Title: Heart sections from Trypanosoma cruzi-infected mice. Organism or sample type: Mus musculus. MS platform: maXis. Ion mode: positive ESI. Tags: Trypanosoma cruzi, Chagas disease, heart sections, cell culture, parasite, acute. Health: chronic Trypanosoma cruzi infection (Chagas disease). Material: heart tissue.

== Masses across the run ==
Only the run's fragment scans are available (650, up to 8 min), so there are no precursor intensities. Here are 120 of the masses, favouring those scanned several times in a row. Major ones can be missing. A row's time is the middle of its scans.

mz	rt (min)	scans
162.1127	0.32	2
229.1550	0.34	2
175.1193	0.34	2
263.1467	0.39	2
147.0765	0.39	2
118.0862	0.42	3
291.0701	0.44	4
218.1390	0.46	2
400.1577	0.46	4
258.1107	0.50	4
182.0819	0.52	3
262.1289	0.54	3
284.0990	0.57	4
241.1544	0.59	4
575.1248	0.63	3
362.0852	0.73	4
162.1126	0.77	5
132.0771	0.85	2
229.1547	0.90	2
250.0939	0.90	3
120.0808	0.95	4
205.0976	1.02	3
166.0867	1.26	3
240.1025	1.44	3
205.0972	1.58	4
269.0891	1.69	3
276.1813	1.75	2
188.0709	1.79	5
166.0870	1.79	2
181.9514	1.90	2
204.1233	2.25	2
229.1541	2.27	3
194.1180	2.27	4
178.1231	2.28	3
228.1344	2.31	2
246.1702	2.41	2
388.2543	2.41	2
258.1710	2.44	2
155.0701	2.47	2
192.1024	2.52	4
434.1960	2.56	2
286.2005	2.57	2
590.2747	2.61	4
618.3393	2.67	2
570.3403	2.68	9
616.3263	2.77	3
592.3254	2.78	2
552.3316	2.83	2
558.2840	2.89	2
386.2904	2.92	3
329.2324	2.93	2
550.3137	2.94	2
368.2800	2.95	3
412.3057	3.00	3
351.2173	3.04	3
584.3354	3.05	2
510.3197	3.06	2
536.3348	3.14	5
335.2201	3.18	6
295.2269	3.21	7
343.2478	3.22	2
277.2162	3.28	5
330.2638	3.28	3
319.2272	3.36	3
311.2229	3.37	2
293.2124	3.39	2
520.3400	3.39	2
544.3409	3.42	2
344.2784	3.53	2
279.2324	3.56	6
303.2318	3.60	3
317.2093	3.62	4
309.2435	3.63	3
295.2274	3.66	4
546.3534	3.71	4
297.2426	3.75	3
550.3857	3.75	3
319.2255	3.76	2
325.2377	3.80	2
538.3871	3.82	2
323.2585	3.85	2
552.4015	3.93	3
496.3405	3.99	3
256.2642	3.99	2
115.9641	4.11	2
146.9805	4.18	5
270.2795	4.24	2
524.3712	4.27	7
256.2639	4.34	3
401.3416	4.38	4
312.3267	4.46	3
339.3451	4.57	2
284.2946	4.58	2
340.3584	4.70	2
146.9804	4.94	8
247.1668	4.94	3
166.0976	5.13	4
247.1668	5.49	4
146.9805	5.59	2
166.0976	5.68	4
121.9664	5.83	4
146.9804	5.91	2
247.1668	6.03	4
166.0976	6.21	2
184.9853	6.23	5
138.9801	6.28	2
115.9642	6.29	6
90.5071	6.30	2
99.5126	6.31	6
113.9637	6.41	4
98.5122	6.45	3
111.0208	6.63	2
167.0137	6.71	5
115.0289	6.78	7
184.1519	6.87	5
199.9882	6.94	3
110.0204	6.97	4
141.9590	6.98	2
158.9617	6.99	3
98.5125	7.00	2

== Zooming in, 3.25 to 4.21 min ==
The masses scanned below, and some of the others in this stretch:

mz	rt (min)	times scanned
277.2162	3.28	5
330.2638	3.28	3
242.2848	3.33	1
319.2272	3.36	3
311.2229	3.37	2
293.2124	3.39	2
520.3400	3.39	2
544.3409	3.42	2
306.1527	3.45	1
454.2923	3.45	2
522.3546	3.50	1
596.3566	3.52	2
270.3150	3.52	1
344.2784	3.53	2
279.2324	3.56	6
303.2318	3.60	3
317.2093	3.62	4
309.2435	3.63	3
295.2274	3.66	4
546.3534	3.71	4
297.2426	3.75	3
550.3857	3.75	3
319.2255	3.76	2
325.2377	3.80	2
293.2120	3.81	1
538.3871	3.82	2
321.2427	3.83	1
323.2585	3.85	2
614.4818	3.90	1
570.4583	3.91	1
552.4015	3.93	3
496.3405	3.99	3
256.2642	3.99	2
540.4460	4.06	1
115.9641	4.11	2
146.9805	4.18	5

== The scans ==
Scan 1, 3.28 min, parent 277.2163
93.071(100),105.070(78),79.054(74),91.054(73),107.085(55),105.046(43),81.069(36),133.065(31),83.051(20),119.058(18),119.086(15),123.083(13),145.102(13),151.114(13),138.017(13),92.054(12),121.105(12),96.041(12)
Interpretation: Composition C18H29O2+; not identified further.
Peak formulas, by exact mass:
- 79.054: C6H7+
- 81.069: C6H9+
- 91.054: C7H7+
- 93.071: C7H9+
- 105.070: C8H9+
- 107.085: C8H11+
- 119.086: C9H11+
- 133.065: C9H9O+
- 145.102: C11H13+
Ranked candidates for C18H28O2 [M+H]+:
- Bolandiol, CC12CCC3C4CCC(O)C=C4CCC3C1CCC2O, p=0.20
- 19-Nor-5-androstenediol, CC12CCC3C4CCC(O)CC4=CCC3C1CCC2O, p=0.07
- not listed, p=0.73

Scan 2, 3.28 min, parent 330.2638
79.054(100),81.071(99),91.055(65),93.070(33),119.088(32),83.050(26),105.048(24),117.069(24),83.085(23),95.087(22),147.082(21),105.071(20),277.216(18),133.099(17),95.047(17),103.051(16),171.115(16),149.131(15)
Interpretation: Likely formula C18H32O4 ([M+NH4]+, ion C18H36NO4+).
Peak formulas, by exact mass:
- 79.054: C6H7+
- 81.071: C6H9+
- 83.050: C5H7O+
- 83.085: C6H11+
- 91.055: C7H7+
- 93.070: C7H9+
- 95.087: C7H11+
- 105.071: C8H9+
- 117.069: C9H9+
- 149.131: C11H17+
- 171.115: C13H15+
- 277.216: C18H29O2+ (loss of 2 H2O + NH3)

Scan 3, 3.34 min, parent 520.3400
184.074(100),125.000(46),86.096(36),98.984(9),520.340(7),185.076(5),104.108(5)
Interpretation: [M+H]+ of LPC 18:2, C26H50NO7P (rule-based lipid annotation).
Peak formulas, by exact mass:
- 86.096: C5H12N+
- 98.984: H4O4P+
- 104.108: C5H14NO+
- 125.000: C2H6O4P+
- 184.074: C5H15NO4P+
- 520.340: C26H51NO7P+ (precursor)

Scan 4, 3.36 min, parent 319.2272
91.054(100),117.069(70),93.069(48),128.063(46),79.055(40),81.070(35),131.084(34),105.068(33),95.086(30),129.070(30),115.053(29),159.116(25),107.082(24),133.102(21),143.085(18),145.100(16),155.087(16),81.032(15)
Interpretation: Composition C20H31O3+; not identified further.
Peak formulas, by exact mass:
- 79.055: C6H7+
- 81.032: C5H5O+
- 81.070: C6H9+
- 91.054: C7H7+
- 93.069: C7H9+
- 95.086: C7H11+
- 115.053: C9H7+
- 117.069: C9H9+
- 129.070: C10H9+
- 143.085: C11H11+
- 159.116: C12H15+

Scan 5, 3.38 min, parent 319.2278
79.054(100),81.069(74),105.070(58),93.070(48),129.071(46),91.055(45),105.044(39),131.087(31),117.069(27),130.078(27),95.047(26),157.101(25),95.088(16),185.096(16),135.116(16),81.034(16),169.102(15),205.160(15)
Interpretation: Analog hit: FA 20:4;O | [M+H-H2O]+ | delta +15.9949 | +O. 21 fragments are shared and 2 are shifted. That gives C20H31O3+. The scaffold is a hypothesis.
Peak formulas, by exact mass:
- 79.054: C6H7+
- 81.069: C6H9+
- 91.055: C7H7+
- 93.070: C7H9+
- 105.070: C8H9+
- 117.069: C9H9+
- 129.071: C10H9+
- 131.087: C10H11+
- 157.101: C12H13+
- 169.102: C13H13+

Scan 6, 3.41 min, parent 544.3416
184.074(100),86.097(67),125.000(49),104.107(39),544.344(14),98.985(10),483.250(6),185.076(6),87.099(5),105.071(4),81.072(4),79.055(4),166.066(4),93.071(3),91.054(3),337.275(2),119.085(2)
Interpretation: Level 3: LPC 20:4 | C28H50NO7P | [M+H]+.
Peak formulas, by exact mass:
- 86.097: C5H12N+
- 98.985: H4O4P+
- 104.107: C5H14NO+
- 125.000: C2H6O4P+
- 184.074: C5H15NO4P+
- 544.344: C28H51NO7P+ (precursor)

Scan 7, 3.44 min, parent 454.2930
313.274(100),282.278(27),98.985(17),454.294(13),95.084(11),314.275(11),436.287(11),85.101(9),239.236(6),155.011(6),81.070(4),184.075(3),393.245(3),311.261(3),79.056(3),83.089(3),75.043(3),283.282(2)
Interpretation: [M+H]+ of LPE 16:0, C21H44NO7P (rule-based lipid annotation).
Peak formulas, by exact mass:
- 81.070: C6H9+
- 85.101: C6H13+
- 95.084: C7H11+
- 98.985: H4O4P+
- 155.011: C3H8O5P+
- 239.236: C16H31O+
- 282.278: C18H36NO+
- 313.274: C19H37O3+
- 454.294: C21H45NO7P+ (precursor)

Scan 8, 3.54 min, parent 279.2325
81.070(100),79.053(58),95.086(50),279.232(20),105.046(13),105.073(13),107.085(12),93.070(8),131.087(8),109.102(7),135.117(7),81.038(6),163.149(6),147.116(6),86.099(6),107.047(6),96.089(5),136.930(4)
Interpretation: Composition C18H31O2+; not identified further.
Peak formulas, by exact mass:
- 79.053: C6H7+
- 81.070: C6H9+
- 93.070: C7H9+
- 95.086: C7H11+
- 107.085: C8H11+
- 109.102: C8H13+
- 131.087: C10H11+
- 135.117: C10H15+
- 147.116: C11H15+
- 163.149: C12H19+
- 279.232: C18H31O2+ (precursor)

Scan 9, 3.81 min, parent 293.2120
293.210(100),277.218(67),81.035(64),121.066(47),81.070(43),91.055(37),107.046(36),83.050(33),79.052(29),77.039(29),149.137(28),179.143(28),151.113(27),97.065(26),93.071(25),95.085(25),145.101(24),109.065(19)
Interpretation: Composition C18H29O3+; not identified further.

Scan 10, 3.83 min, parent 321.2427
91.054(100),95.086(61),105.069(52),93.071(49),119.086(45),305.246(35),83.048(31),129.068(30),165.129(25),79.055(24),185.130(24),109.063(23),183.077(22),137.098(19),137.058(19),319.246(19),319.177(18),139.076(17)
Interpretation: Composition C20H33O3+; not identified further.

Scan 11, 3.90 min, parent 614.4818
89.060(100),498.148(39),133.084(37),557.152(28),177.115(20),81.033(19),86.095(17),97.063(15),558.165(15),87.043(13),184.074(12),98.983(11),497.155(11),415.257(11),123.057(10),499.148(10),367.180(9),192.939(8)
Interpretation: Best ion formula, uncertain: C31H68NO10+.
Peak formulas, by exact mass:
- 81.033: C5H5O+
- 87.043: C4H7O2+
- 89.060: C4H9O2+
Ranked candidates for C31H64O10 [M+NH4]+:
- CCCCCCCCCCCCCOCCOCCOCCOCCOCCOCCOCCOCCOCCO, p=0.20
- not listed, p=0.80

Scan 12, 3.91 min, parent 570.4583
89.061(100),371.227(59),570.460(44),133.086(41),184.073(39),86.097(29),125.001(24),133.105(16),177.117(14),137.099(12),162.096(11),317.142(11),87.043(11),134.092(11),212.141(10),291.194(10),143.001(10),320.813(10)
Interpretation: By mass alone: 89.061 C4H9O2+, 87.043 C4H7O2+, 86.097 C5H12N+. Possible markers: 89.061 (polyethylene glycol unit).

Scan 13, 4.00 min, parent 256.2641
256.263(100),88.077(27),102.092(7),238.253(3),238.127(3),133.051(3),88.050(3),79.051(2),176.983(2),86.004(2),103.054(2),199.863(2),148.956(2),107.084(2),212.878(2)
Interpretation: Likely formula C16H33NO ([M+H]+, ion C16H34NO+).
Peak formulas, by exact mass:
- 88.077: C4H10NO+
- 102.092: C5H12NO+
- 238.253: C16H32N+ (loss of H2O)
- 256.263: C16H34NO+ (precursor)

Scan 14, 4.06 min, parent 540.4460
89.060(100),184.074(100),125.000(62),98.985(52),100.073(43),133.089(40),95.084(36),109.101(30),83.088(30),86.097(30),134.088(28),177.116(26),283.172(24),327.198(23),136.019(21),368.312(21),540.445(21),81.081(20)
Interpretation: By mass alone: 109.101 C8H13+, 89.060 C4H9O2+, 86.097 C5H12N+. Possible markers: 89.060 (polyethylene glycol unit).

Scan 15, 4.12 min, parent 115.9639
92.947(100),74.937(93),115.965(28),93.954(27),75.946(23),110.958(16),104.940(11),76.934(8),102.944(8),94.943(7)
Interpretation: Likely inorganic or metal-containing ion.

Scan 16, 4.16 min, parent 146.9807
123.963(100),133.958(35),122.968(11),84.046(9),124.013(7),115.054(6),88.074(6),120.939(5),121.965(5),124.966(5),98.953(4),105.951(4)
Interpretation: Likely inorganic or metal-containing ion.

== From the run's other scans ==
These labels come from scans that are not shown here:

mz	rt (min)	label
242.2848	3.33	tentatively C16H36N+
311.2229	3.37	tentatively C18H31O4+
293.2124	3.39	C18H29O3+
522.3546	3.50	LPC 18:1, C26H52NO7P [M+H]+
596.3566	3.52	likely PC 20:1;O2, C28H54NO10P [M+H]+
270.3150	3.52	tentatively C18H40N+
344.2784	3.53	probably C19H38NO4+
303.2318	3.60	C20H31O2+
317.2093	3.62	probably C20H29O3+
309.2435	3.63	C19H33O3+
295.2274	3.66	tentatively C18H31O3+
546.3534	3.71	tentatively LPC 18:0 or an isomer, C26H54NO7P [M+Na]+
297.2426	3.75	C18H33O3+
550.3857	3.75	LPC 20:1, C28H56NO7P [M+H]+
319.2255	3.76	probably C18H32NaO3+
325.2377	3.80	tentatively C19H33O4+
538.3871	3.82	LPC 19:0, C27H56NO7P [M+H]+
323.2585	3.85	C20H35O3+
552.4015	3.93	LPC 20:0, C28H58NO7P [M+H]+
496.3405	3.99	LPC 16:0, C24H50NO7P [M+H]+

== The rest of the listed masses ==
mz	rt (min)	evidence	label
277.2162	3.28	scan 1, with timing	probably [M+H-2H2O]+ of the molecule that gives 330.2638 (C18H32O4)
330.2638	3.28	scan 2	probably C18H32O4 [M+NH4]+
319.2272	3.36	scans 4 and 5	C20H31O3+
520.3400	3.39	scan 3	LPC 18:2, C26H50NO7P [M+H]+
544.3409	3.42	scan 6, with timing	LPC 20:4, C28H50NO7P [M+H]+, though it may just be [M+Na]+ of the molecule that gives 522.3546 (LPC 18:1)
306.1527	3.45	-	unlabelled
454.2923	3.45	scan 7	LPE 16:0, C21H44NO7P [M+H]+
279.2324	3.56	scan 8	C18H31O2+
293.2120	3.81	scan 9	probably C18H29O3+
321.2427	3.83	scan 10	probably C20H33O3+
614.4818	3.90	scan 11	tentatively C31H68NO10+
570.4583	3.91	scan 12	unlabelled
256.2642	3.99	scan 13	probably C16H33NO [M+H]+
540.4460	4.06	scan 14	unlabelled
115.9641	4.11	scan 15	probably an inorganic or metal-containing ion
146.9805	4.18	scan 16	probably an inorganic or metal-containing ion

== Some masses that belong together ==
- At 3.28 min, 2 masses probably come from one molecule, C18H32O4: 330.2638 [M+NH4]+ and 277.2162 [M+H-2H2O]+.